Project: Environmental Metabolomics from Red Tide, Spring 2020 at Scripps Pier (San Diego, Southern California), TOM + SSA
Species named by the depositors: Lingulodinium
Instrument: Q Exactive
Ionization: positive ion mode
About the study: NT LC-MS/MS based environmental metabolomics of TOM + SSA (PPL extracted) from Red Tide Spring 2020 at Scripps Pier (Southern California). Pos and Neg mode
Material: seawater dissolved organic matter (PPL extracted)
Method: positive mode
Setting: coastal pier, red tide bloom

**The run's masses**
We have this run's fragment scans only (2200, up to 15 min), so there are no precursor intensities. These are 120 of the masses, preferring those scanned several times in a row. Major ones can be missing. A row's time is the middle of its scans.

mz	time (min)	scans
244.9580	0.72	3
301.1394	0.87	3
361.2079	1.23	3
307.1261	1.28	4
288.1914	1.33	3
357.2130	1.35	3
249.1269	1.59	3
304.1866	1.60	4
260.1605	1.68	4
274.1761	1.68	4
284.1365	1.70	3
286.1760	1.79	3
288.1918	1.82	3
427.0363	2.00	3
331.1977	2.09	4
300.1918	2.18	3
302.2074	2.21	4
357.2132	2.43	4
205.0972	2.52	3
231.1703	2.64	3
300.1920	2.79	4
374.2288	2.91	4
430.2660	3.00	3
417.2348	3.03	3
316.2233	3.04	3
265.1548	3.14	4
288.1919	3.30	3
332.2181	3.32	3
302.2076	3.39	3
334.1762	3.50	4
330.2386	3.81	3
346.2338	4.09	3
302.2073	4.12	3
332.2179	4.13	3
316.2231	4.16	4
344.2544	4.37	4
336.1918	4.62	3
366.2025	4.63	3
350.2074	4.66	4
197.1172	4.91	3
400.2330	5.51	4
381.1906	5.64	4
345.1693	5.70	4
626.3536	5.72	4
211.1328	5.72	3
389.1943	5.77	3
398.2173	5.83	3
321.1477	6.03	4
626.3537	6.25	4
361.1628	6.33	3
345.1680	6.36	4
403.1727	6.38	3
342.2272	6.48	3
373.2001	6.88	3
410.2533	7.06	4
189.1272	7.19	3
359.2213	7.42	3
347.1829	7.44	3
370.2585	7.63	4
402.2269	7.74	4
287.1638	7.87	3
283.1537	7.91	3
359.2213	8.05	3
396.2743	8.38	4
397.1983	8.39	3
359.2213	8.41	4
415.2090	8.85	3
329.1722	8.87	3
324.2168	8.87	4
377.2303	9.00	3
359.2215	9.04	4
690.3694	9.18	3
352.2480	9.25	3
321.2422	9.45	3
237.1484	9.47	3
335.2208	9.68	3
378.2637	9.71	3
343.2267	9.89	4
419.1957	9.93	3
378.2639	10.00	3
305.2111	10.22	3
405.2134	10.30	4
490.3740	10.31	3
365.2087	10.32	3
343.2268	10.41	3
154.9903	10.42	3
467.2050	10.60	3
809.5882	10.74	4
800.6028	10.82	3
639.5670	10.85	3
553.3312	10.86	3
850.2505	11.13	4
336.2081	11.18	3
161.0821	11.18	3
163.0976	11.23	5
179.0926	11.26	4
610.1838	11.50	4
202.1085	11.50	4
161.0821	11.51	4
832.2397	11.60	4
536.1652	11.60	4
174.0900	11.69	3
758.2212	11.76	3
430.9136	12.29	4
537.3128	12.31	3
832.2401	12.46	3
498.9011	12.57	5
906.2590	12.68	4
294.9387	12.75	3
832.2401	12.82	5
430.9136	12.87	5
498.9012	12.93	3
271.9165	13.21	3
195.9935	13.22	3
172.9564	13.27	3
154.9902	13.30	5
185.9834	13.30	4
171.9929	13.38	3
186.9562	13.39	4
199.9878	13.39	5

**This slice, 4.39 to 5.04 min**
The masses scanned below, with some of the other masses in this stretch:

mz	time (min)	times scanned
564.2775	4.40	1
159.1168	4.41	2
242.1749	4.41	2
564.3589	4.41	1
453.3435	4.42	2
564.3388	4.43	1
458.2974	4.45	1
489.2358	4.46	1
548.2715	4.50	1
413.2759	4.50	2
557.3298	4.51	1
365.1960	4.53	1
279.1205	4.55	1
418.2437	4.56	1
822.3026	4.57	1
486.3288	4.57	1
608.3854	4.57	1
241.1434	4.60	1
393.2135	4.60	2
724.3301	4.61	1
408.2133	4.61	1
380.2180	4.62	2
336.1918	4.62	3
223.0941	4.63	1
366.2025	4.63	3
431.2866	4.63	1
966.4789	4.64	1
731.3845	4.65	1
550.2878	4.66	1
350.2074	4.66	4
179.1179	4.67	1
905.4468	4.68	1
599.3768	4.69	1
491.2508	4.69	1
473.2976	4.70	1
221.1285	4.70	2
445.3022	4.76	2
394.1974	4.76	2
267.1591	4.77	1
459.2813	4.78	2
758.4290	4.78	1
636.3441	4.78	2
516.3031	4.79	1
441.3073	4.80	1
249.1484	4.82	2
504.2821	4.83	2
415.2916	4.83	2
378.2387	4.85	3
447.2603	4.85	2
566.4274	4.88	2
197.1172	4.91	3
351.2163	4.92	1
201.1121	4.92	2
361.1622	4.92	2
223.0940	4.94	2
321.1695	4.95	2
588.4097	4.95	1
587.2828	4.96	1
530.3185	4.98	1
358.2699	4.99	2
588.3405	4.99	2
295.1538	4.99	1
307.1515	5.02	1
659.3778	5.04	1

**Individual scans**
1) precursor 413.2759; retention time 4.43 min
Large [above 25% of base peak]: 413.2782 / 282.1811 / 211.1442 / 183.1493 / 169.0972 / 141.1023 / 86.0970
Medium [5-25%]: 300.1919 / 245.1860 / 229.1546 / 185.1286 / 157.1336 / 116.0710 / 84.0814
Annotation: C20H37N4O5+; most likely C20H36N4O5 as [M+H]+. No structure assigned. (p = 1.00). Class: Polypeptides.
Peaks:
  84.0814 C5H10N+
  86.0970 C5H12N+
  116.0710 C5H10NO2+
  141.1023 C7H13N2O+
  157.1336 C8H17N2O+
  169.0972 C8H13N2O2+
  183.1493 C10H19N2O+
  185.1286 C9H17N2O2+
  211.1442 C11H19N2O2+
  229.1546 C11H21N2O3+
  245.1860 C12H25N2O3+
  282.1811 C14H24N3O3+
  300.1919 C14H26N3O4+
  413.2782 C20H37N4O5+ precursor

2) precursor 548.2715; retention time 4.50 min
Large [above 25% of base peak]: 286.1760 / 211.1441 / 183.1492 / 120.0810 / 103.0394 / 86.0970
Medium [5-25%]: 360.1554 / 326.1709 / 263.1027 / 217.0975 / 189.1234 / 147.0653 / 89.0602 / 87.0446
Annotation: C26H38N5O8+; most likely C26H37N5O8 as [M+H]+. No structure assigned. (p = 0.82). Class: Polypeptides.
Peaks:
  86.0970 C5H12N+
  87.0446 C4H7O2+
  89.0602 C4H9O2+
  103.0394 C4H7O3+
  120.0810 C8H10N+
  147.0653 C6H11O4+
  183.1492 C10H19N2O+
  189.1234 C8H17N2O3+
  211.1441 C11H19N2O2+
  217.0975 C12H13N2O2+
  263.1027 C13H15N2O4+
  286.1760 C13H24N3O4+
  326.1709 C15H24N3O5+
  360.1554 C18H22N3O5+

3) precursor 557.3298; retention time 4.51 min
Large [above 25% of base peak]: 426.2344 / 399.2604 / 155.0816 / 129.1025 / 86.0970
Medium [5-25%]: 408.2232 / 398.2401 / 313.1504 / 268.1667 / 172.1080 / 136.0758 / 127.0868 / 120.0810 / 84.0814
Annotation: Best ion formula, uncertain: C25H45N6O8+. This ion alone may not settle the call. (p = 0.51).
Peaks:
  84.0814 C5H10N+
  86.0970 C5H12N+
  120.0810 C8H10N+
  127.0868 C6H11N2O+
  129.1025 C6H13N2O+
  136.0758 C8H10NO+
  155.0816 C7H11N2O2+
  172.1080 C7H14N3O2+
  268.1667 C13H22N3O3+
  313.1504 C13H21N4O5+
  398.2401 C18H32N5O5+
  399.2604 C19H35N4O5+
  426.2344 C19H32N5O6+

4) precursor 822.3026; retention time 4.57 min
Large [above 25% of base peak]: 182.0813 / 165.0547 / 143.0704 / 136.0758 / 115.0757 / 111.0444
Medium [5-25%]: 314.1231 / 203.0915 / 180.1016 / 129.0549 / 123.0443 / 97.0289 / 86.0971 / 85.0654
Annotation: Small ions: 143.0704 C7H11O3+, 136.0758 C8H10NO+, 129.0549 C6H9O3+, 123.0443 C7H7O2+, 115.0757 C6H11O2+, 111.0444 C6H7O2+, 97.0289 C5H5O2+. No confident formula. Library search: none.

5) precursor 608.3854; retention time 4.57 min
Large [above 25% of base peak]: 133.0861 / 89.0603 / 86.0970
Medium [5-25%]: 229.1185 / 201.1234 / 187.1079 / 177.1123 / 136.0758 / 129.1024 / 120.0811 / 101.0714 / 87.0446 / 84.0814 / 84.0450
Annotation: The ion is C26H58NO14+. (p = 0.99). Class: Organooxygen compounds.
Peaks:
  87.0446 C4H7O2+
  89.0603 C4H9O2+
  133.0861 C6H13O3+
  177.1123 C8H17O4+

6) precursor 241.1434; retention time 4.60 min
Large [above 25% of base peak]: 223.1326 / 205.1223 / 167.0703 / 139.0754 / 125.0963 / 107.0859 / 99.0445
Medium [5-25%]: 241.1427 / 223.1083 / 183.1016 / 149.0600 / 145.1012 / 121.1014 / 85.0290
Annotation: C13H21O4+; most likely C13H20O4 as [M+H]+. No structure assigned. (p = 0.81).
Peaks:
  85.0290 C4H5O2+
  99.0445 C5H7O2+
  107.0859 C8H11+
  121.1014 C9H13+
  125.0963 C8H13O+
  139.0754 C8H11O2+
  145.1012 C11H13+
  167.0703 C9H11O3+
  183.1016 C10H15O3+
  205.1223 C13H17O2+
  223.1326 C13H19O3+
  241.1427 C13H21O4+ precursor

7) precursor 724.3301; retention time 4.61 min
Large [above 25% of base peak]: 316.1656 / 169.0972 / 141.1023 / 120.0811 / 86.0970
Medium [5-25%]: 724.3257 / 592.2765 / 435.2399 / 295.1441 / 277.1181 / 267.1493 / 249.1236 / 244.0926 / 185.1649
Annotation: C35H46N7O10+; most likely C35H45N7O10 as [M+H]+. No structure assigned. (p = 0.99). Class: Peptidomimetics.
Ranked candidates for C35H45N7O10 [M+H]+:
  CC(NC(=O)C1CCCN1)C(=O)NC(Cc1ccccc1)C(=O)NC(Cc1ccccc1)C(=O)NC(CCC(=O)O)C(=O)NC(CC(N)=O)C(=O)O (in silico) (0.21)
  something else (0.79)
Peaks:
  86.0970 C5H12N+
  120.0811 C8H10N+
  141.1023 C7H13N2O+
  169.0972 C8H13N2O2+
  185.1649 C10H21N2O+
  244.0926 C9H14N3O5+
  249.1236 C13H17N2O3+
  267.1493 C17H19N2O+
  277.1181 C14H17N2O4+
  295.1441 C18H19N2O2+
  316.1656 C17H22N3O3+
  435.2399 C25H31N4O3+
  592.2765 C31H38N5O7+
  724.3257 C35H46N7O10+ precursor

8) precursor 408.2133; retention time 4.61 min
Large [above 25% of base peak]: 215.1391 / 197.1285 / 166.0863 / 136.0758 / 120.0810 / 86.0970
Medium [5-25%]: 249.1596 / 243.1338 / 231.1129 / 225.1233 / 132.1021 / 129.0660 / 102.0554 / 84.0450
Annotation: [M+H]+ of C20H29N3O6; a weak lead is Glu-Ile-Phe, CCC(C)C(NC(=O)C(N)CCC(=O)O)C(=O)NC(Cc1ccccc1)C(=O)O or something close to it. (p = 0.53). Class: Polypeptides.
Peaks:
  84.0450 C4H6NO+
  86.0970 C5H12N+
  102.0554 C4H8NO2+
  120.0810 C8H10N+
  129.0660 C5H9N2O2+
  132.1021 C6H14NO2+
  136.0758 C8H10NO+
  166.0863 C9H12NO2+
  197.1285 C10H17N2O2+
  215.1391 C10H19N2O3+
  225.1233 C11H17N2O3+
  231.1129 C13H15N2O2+
  243.1338 C11H19N2O4+
  249.1596 C14H21N2O2+

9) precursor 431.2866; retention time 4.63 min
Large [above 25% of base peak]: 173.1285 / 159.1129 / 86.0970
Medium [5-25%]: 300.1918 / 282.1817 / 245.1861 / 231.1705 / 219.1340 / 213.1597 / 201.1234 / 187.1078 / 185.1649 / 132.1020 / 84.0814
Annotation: C20H39N4O6+; most likely C20H38N4O6 as [M+H]+. No structure assigned. (p = 0.94).
Peaks:
  84.0814 C5H10N+
  86.0970 C5H12N+
  132.1020 C6H14NO2+
  159.1129 C7H15N2O2+
  173.1285 C8H17N2O2+
  185.1649 C10H21N2O+
  187.1078 C8H15N2O3+
  201.1234 C9H17N2O3+
  213.1597 C11H21N2O2+
  219.1340 C9H19N2O4+
  231.1705 C11H23N2O3+
  245.1861 C12H25N2O3+
  282.1817 C14H24N3O3+
  300.1918 C14H26N3O4+

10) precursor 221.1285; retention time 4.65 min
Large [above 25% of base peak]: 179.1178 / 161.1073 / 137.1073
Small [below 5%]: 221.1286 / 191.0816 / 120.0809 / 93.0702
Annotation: The ion is C12H17N2O2+. (p = 1.00). Class: Benzene and substituted derivatives.
Peaks:
  120.0809 C8H10N+
  137.1073 C8H13N2+
  161.1073 C10H13N2+
  179.1178 C10H15N2O+
  221.1286 C12H17N2O2+ precursor

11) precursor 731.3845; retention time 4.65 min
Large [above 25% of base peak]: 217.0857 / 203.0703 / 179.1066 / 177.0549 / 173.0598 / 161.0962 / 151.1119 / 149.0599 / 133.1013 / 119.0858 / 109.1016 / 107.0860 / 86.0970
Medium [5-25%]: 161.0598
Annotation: Small ions: 151.1119 C10H15O+, 133.1013 C10H13+, 119.0858 C9H11+, 109.1016 C8H13+, 107.0860 C8H11+. No confident formula. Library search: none.

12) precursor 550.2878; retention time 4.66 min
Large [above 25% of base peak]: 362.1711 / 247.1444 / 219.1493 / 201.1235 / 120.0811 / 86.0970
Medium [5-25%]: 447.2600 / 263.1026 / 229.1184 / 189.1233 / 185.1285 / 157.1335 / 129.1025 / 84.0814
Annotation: C26H40N5O8+; most likely C26H39N5O8 as [M+H]+. No structure assigned. (p = 0.94). Class: Polypeptides.
Peaks:
  84.0814 C5H10N+
  86.0970 C5H12N+
  120.0811 C8H10N+
  129.1025 C6H13N2O+
  157.1335 C8H17N2O+
  185.1285 C9H17N2O2+
  189.1233 C8H17N2O3+
  201.1235 C9H17N2O3+
  219.1493 C13H19N2O+
  229.1184 C10H17N2O4+
  247.1444 C14H19N2O2+
  263.1026 C13H15N2O4+
  362.1711 C18H24N3O5+
  447.2600 C23H35N4O5+

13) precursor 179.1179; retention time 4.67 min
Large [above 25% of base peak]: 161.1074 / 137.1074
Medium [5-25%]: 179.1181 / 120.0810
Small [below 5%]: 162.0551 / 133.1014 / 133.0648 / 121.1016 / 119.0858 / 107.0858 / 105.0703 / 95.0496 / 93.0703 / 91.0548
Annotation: The ion is C10H15N2O+. (p = 1.00). Class: Benzene and substituted derivatives.
Peaks:
  120.0810 C8H10N+
  137.1074 C8H13N2+
  161.1074 C10H13N2+
  179.1181 C10H15N2O+ precursor

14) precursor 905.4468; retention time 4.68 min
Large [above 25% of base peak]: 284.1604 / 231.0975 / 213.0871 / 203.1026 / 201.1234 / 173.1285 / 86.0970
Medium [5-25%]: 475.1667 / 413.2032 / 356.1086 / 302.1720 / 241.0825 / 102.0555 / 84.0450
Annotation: Small ions: 173.1285 C8H17N2O2+, 102.0555 C4H8NO2+, 86.0970 C5H12N+. No confident formula. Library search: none.

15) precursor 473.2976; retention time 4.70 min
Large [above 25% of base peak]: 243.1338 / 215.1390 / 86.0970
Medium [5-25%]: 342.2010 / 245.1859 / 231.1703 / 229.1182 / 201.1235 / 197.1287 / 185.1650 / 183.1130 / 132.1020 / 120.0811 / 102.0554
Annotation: C22H41N4O7+; most likely C22H40N4O7 as [M+H]+. No structure assigned. (p = 0.96).
Peaks:
  86.0970 C5H12N+
  102.0554 C4H8NO2+
  120.0811 C8H10N+
  132.1020 C6H14NO2+
  183.1130 C9H15N2O2+
  185.1650 C10H21N2O+
  197.1287 C10H17N2O2+
  201.1235 C9H17N2O3+
  215.1390 C10H19N2O3+
  229.1182 C10H17N2O4+
  231.1703 C11H23N2O3+
  243.1338 C11H19N2O4+
  245.1859 C12H25N2O3+

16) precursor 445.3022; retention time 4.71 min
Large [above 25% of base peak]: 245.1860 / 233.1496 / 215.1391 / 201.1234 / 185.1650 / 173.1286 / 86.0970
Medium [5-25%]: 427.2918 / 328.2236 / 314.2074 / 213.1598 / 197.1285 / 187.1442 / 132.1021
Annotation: C21H41N4O6+; most likely C21H40N4O6 as [M+H]+. No structure assigned. (p = 0.92).
Peaks:
  86.0970 C5H12N+
  132.1021 C6H14NO2+
  173.1286 C8H17N2O2+
  185.1650 C10H21N2O+
  187.1442 C9H19N2O2+
  197.1285 C10H17N2O2+
  201.1234 C9H17N2O3+
  213.1598 C11H21N2O2+
  215.1391 C10H19N2O3+
  233.1496 C10H21N2O4+
  245.1860 C12H25N2O3+
  314.2074 C15H28N3O4+
  328.2236 C16H30N3O4+
  427.2918 C21H39N4O5+

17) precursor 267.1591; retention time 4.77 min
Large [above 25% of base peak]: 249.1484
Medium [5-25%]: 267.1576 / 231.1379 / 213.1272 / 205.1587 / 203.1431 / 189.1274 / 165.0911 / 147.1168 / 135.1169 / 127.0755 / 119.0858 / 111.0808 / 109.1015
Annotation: C15H23O4+; most likely C15H22O4 as [M+H]+. No structure assigned. (p = 0.96). Class: Prenol lipids.
Peaks:
  109.1015 C8H13+
  111.0808 C7H11O+
  119.0858 C9H11+
  127.0755 C7H11O2+
  135.1169 C10H15+
  147.1168 C11H15+
  165.0911 C10H13O2+
  189.1274 C13H17O+
  203.1431 C14H19O+
  205.1587 C14H21O+
  213.1272 C15H17O+
  231.1379 C15H19O2+
  249.1484 C15H21O3+
  267.1576 C15H23O4+ precursor

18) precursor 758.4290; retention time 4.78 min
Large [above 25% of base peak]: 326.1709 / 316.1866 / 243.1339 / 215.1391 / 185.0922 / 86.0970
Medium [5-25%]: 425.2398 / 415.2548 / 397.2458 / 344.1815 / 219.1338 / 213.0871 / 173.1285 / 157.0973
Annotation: C34H60N7O12+; most likely C34H59N7O12 as [M+H]+. No structure assigned. This scan alone may not settle the call. (p = 0.78).
Peaks:
  86.0970 C5H12N+
  157.0973 C7H13N2O2+
  173.1285 C8H17N2O2+
  185.0922 C8H13N2O3+
  213.0871 C9H13N2O4+
  215.1391 C10H19N2O3+
  219.1338 C9H19N2O4+
  243.1339 C11H19N2O4+
  316.1866 C14H26N3O5+
  326.1709 C15H24N3O5+
  344.1815 C15H26N3O6+
  397.2458 C19H33N4O5+

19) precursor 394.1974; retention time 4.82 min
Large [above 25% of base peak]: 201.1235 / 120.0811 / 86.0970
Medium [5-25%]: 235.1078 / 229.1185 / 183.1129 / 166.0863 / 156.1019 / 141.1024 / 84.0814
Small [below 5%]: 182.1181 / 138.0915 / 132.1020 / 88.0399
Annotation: [M+H]+ of C19H27N3O6; a weak lead is Asp-Ile-Phe, CCC(C)C(NC(=O)C(N)CC(=O)O)C(=O)NC(Cc1ccccc1)C(=O)O or something close to it. (p = 0.52). Class: Polypeptides.
Peaks:
  84.0814 C5H10N+
  86.0970 C5H12N+
  120.0811 C8H10N+
  141.1024 C7H13N2O+
  156.1019 C8H14NO2+
  166.0863 C9H12NO2+
  183.1129 C9H15N2O2+
  201.1235 C9H17N2O3+
  229.1185 C10H17N2O4+
  235.1078 C12H15N2O3+

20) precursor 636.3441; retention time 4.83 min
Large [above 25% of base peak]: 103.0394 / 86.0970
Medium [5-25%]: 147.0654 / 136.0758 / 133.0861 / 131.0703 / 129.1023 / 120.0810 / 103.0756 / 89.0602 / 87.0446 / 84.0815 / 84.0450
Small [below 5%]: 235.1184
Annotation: Small ions: 147.0654 C6H11O4+, 136.0758 C8H10NO+, 133.0861 C6H13O3+, 131.0703 C6H11O3+, 129.1023 C6H13N2O+, 120.0810 C8H10N+, 103.0756 C5H11O2+, 103.0394 C4H7O3+, 89.0602 C4H9O2+, 87.0446 C4H7O2+, 84.0450 C4H6NO+. No confident formula. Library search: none.

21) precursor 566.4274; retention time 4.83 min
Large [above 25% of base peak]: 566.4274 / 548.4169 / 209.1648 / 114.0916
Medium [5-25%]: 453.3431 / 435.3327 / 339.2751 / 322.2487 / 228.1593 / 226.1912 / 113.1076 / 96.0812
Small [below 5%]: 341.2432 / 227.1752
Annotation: Tentatively O=C1CCCCCNC(=O)CCCCCNC(=O)CCCCCNC(=O)CCCCCNC(=O)CCCCCN1 (C30H55N5O5, [M+H]+). (p = 0.58).
Ranked candidates for C30H55N5O5 [M+H]+:
  O=C1CCCCCNC(=O)CCCCCNC(=O)CCCCCNC(=O)CCCCCNC(=O)CCCCCN1 (0.58)
  something else (0.42)
Peaks:
  96.0812 C6H10N+
  113.1076 C6H13N2+
  114.0916 C6H12NO+
  209.1648 C12H21N2O+
  226.1912 C12H24N3O+
  227.1752 C12H23N2O2+
  228.1593 C12H22NO3+
  322.2487 C18H32N3O2+
  339.2751 C18H35N4O2+
  341.2432 C18H33N2O4+
  435.3327 C24H43N4O3+
  453.3431 C24H45N4O4+
  548.4169 C30H54N5O4+
  566.4274 C30H56N5O5+ precursor

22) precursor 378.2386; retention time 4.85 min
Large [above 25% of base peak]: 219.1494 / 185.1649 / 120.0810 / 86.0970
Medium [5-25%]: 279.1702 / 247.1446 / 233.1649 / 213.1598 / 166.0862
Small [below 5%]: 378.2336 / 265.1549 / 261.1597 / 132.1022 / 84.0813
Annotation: [M+H]+ of C20H31N3O4; a weak lead is Ile-Val-Phe, CCC(C)C(N)C(=O)NC(C(=O)NC(Cc1ccccc1)C(=O)O)C(C)C or something close to it. (p = 0.52). Class: Polypeptides.
Ranked candidates for C20H31N3O4 [M+H]+:
  Ile-Val-Phe, CCC(C)C(N)C(=O)NC(C(=O)NC(Cc1ccccc1)C(=O)O)C(C)C (0.13)
  Leu-Val-Phe, CC(C)CC(N)C(=O)NC(C(=O)NC(Cc1ccccc1)C(=O)O)C(C)C (0.10)
  Val-Leu-Phe, CC(C)CC(NC(=O)C(N)C(C)C)C(=O)NC(Cc1ccccc1)C(=O)O (0.07)
  Val-Ile-Phe, CCC(C)C(NC(=O)C(N)C(C)C)C(=O)NC(Cc1ccccc1)C(=O)O (0.06)
  something else (0.64)
Peaks:
  86.0970 C5H12N+
  120.0810 C8H10N+
  166.0862 C9H12NO2+
  185.1649 C10H21N2O+
  213.1598 C11H21N2O2+
  219.1494 C13H19N2O+
  233.1649 C14H21N2O+
  247.1446 C14H19N2O2+
  261.1597 C15H21N2O2+
  265.1549 C14H21N2O3+
  279.1702 C15H23N2O3+

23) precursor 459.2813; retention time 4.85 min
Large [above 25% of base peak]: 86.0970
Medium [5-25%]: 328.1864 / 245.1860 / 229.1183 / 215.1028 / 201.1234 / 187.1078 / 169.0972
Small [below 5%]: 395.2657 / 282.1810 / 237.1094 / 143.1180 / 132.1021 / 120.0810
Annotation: [M+H]+ of C21H38N4O7; a weak lead is CCC(C)C(N)C(=O)NC(CC(C)C)C(=O)NC(CC(=O)O)C(=O)NC(C(=O)O)C(C)C or something close to it. (p = 0.52). Class: Polypeptides.
Peaks:
  86.0970 C5H12N+
  169.0972 C8H13N2O2+
  187.1078 C8H15N2O3+
  201.1234 C9H17N2O3+
  215.1028 C9H15N2O4+
  229.1183 C10H17N2O4+
  245.1860 C12H25N2O3+
  328.1864 C15H26N3O5+

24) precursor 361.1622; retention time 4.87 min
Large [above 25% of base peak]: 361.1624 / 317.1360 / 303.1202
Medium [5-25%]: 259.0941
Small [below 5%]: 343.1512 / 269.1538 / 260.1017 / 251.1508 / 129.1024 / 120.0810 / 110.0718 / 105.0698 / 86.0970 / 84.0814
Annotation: Best ion formula, uncertain: C18H26NaO6+. (p = 0.64).
Peaks:
  259.0941 C13H16NaO4+
  303.1202 C15H20NaO5+
  317.1360 C16H22NaO5+
  361.1624 C18H26NaO6+ precursor

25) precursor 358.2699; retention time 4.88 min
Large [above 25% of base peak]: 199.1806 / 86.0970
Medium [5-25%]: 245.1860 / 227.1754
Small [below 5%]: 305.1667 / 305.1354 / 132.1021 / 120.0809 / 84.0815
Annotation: C18H36N3O4+; most likely C18H35N3O4 as [M+H]+. No structure assigned. (p = 0.99).
Ranked candidates for C18H35N3O4 [M+H]+:
  Leu-leu-leu, CC(C)CC(N)C(=O)NC(CC(C)C)C(=O)NC(CC(C)C)C(=O)O (0.15)
  Ile-Ile-Ile, CCC(C)C(N)C(=O)NC(C(=O)NC(C(=O)O)C(C)CC)C(C)CC (0.04)
  something else (0.81)
Peaks:
  86.0970 C5H12N+
  199.1806 C11H23N2O+
  227.1754 C12H23N2O2+
  245.1860 C12H25N2O3+

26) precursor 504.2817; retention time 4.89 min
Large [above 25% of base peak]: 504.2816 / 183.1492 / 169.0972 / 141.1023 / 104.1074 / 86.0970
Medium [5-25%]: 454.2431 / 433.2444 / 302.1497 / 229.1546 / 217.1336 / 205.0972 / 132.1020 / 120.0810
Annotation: C25H38N5O6+; most likely C25H37N5O6 as [M+H]+. No structure assigned. This scan alone may not settle the call. (p = 0.76).
Ranked candidates for C25H37N5O6 [M+H]+:
  CC(C)CC(N)C(=O)NC(CCC(N)=O)C(=O)NC(Cc1ccccc1)C(=O)N1CCCC1C(=O)O (in silico) (0.13)
  something else (0.87)
Peaks:
  86.0970 C5H12N+
  104.1074 C5H14NO+
  120.0810 C8H10N+
  132.1020 C6H14NO2+
  141.1023 C7H13N2O+
  169.0972 C8H13N2O2+
  183.1492 C10H19N2O+
  205.0972 C11H13N2O2+
  217.1336 C13H17N2O+
  229.1546 C11H21N2O3+
  302.1497 C16H20N3O3+
  433.2444 C22H33N4O5+
  504.2816 C25H38N5O6+ precursor

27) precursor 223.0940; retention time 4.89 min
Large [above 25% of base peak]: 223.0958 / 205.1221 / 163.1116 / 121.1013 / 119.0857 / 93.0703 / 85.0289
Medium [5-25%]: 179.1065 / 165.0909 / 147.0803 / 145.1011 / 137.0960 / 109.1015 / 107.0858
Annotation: C10H16NaO4+; most likely C10H16O4 as [M+Na]+. No structure assigned. This scan alone may not settle the call. (p = 0.77).
Peaks:
  85.0289 C4H5O2+
  93.0703 C7H9+
  107.0858 C8H11+
  109.1015 C8H13+
  119.0857 C9H11+
  121.1013 C9H13+
  137.0960 C9H13O+
  147.0803 C10H11O+
  165.0909 C10H13O2+
  223.0958 C10H16NaO4+ precursor

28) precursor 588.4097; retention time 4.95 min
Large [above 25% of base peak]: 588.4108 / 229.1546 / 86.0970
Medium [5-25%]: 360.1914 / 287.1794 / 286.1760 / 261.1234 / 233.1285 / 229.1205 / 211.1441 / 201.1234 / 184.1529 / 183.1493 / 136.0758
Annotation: Elutes with scan 21, and together they fit one molecule, C30H55N5O5, as [M+H]+ there and [M+Na]+ here. Tentatively O=C1CCCCCNC(=O)CCCCCNC(=O)CCCCCNC(=O)CCCCCNC(=O)CCCCCN1 (C30H55N5O5, [M+Na]+). This ion alone may not settle the call. (p = 0.53).
Peaks:
  86.0970 C5H12N+
  136.0758 C8H10NO+
  183.1493 C10H19N2O+
  201.1234 C9H17N2O3+
  211.1441 C11H19N2O2+
  229.1205 C13H18NaO2+
  229.1546 C11H21N2O3+
  233.1285 C13H17N2O2+
  261.1234 C14H17N2O3+
  286.1760 C13H24N3O4+
  287.1794 C22H23+
  360.1914 C19H29NaO5+•
  588.4108 C30H55N5NaO5+ precursor

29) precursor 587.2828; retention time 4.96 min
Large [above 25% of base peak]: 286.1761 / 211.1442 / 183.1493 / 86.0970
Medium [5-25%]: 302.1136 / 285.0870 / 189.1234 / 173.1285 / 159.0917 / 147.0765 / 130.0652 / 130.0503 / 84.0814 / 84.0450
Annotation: Small ions: 173.1285 C8H17N2O2+, 159.0917 C10H11N2+, 147.0765 C5H11N2O3+, 130.0652 C9H8N+, 130.0503 C5H8NO3+. No confident formula. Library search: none.

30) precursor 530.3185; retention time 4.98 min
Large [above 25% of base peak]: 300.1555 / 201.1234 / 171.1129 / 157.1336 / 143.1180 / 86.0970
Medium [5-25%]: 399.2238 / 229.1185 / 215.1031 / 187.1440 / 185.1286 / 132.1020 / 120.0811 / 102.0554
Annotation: C24H44N5O8+; most likely C24H43N5O8 as [M+H]+. No structure assigned. (p = 0.82).
Peaks:
  86.0970 C5H12N+
  102.0554 C4H8NO2+
  120.0811 C8H10N+
  132.1020 C6H14NO2+
  143.1180 C7H15N2O+
  157.1336 C8H17N2O+
  171.1129 C8H15N2O2+
  185.1286 C9H17N2O2+
  187.1440 C9H19N2O2+
  201.1234 C9H17N2O3+
  215.1031 C9H15N2O4+
  229.1185 C10H17N2O4+
  300.1555 C13H22N3O5+
  399.2238 C18H31N4O6+

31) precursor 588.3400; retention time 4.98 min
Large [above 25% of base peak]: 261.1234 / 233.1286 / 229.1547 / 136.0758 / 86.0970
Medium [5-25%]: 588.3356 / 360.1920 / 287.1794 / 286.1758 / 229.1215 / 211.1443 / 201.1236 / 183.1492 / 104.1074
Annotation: Small ions: 136.0758 C8H10NO+, 104.1074 C5H14NO+, 86.0970 C5H12N+. No confident formula. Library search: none.

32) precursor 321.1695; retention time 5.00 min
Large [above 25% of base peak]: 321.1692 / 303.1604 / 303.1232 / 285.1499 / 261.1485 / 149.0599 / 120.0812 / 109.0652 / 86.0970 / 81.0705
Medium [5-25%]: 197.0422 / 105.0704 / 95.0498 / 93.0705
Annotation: Losses from the precursor: H2O to 303.1604, 2 H2O to 285.1499, C2H4O2 to 261.1485. Small ions: 120.0812 C8H10N+, 109.0652 C7H9O+, 105.0704 C8H9+, 86.0970 C5H12N+. No confident formula. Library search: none.

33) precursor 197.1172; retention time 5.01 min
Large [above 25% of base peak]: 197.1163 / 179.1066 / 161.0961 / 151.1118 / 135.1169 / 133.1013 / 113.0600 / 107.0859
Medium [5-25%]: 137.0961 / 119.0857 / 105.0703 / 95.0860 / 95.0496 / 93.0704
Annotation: Likely Loliolide, CC1(C)CC(O)CC2(C)OC(=O)C=C12 or a close isomer (C11H16O3, [M+H]+). (p = 0.79). Class: Benzofurans.
Ranked candidates for C11H16O3 [M+H]+:
  Loliolide, CC1(C)CC(O)CC2(C)OC(=O)C=C12 (0.41)
  something else (0.59)
Peaks:
  93.0704 C7H9+
  95.0496 C6H7O+
  95.0860 C7H11+
  105.0703 C8H9+
  107.0859 C8H11+
  113.0600 C6H9O2+
  119.0857 C9H11+
  133.1013 C10H13+
  135.1169 C10H15+
  137.0961 C9H13O+
  151.1118 C10H15O+
  161.0961 C11H13O+
  179.1066 C11H15O2+
  197.1163 C11H17O3+ precursor

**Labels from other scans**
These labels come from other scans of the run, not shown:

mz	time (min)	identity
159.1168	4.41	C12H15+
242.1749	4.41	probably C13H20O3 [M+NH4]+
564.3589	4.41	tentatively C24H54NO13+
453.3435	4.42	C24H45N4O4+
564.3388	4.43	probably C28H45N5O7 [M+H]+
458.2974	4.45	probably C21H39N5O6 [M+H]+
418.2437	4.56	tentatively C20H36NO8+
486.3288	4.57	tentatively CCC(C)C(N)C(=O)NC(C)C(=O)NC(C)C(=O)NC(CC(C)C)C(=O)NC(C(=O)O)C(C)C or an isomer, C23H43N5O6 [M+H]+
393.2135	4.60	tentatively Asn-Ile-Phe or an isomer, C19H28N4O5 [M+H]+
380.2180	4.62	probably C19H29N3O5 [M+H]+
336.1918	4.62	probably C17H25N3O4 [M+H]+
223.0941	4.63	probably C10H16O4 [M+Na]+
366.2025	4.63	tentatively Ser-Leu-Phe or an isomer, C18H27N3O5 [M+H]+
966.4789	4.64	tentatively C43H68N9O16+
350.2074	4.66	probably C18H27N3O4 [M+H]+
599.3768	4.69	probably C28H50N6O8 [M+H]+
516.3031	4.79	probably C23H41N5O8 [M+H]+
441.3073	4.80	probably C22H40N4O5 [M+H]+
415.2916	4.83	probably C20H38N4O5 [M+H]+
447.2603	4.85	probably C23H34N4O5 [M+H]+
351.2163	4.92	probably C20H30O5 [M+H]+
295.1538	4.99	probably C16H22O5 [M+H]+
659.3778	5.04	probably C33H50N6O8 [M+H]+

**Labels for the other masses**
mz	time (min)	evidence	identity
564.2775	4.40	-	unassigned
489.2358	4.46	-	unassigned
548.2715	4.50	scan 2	probably C26H37N5O8 [M+H]+
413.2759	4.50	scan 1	probably C20H36N4O5 [M+H]+
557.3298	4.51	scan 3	tentatively C25H45N6O8+
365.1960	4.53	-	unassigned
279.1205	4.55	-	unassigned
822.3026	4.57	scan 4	unassigned
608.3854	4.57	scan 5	C26H58NO14+
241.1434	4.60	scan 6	probably C13H20O4 [M+H]+
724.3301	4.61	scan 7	probably C35H45N7O10 [M+H]+
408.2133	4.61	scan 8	tentatively Glu-Ile-Phe or an isomer, C20H29N3O6 [M+H]+
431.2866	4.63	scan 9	probably C20H38N4O6 [M+H]+
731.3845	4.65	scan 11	unassigned
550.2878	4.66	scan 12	probably C26H39N5O8 [M+H]+
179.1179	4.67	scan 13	C10H15N2O+
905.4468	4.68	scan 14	unassigned
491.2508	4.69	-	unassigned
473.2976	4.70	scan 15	probably C22H40N4O7 [M+H]+
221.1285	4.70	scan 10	C12H17N2O2+
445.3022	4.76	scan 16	probably C21H40N4O6 [M+H]+
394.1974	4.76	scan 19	tentatively Asp-Ile-Phe or an isomer, C19H27N3O6 [M+H]+
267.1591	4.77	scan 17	probably C15H22O4 [M+H]+
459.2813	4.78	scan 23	tentatively CCC(C)C(N)C(=O)NC(CC(C)C)C(=O)NC(CC(=O)O)C(=O)NC(C(=O)O)C(C)C or an isomer, C21H38N4O7 [M+H]+
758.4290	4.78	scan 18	probably C34H59N7O12 [M+H]+
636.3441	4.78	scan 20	unassigned
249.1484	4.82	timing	probably [M+H-H2O]+ of the molecule that gives 267.1591 (C15H22O4)
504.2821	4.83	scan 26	probably C25H37N5O6 [M+H]+
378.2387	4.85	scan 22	tentatively Ile-Val-Phe or an isomer, C20H31N3O4 [M+H]+
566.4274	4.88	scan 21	tentatively O=C1CCCCCNC(=O)CCCCCNC(=O)CCCCCNC(=O)CCCCCNC(=O)CCCCCN1, C30H55N5O5 [M+H]+, usually a lab contaminant
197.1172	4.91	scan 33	likely Loliolide or an isomer, C11H16O3 [M+H]+
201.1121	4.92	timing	probably [M+H]+ of the molecule that gives 223.0940 (C10H16O4)
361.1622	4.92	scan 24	tentatively C18H26NaO6+
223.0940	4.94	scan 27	probably C10H16O4 [M+Na]+
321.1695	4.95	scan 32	unassigned
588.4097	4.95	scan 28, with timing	probably [M+Na]+ of the molecule that gives 566.4274 (C30H55N5O5), usually a lab contaminant
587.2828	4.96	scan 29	unassigned
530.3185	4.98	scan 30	probably C24H43N5O8 [M+H]+
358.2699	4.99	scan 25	probably C18H35N3O4 [M+H]+
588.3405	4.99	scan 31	unassigned
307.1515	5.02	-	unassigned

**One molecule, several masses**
- At 4.77 min, 2 masses probably come from one molecule, C15H22O4: 267.1591 [M+H]+ and 249.1484 [M+H-H2O]+.
- At 4.88 min, 2 masses probably come from one molecule, tentatively O=C1CCCCCNC(=O)CCCCCNC(=O)CCCCCNC(=O)CCCCCNC(=O)CCCCCN1 (C30H55N5O5), usually a lab contaminant: 566.4274 [M+H]+ and 588.4097 [M+Na]+.
- At 4.94 min, 2 masses probably come from one molecule, C10H16O4: 223.0940 [M+Na]+ and 201.1121 [M+H]+.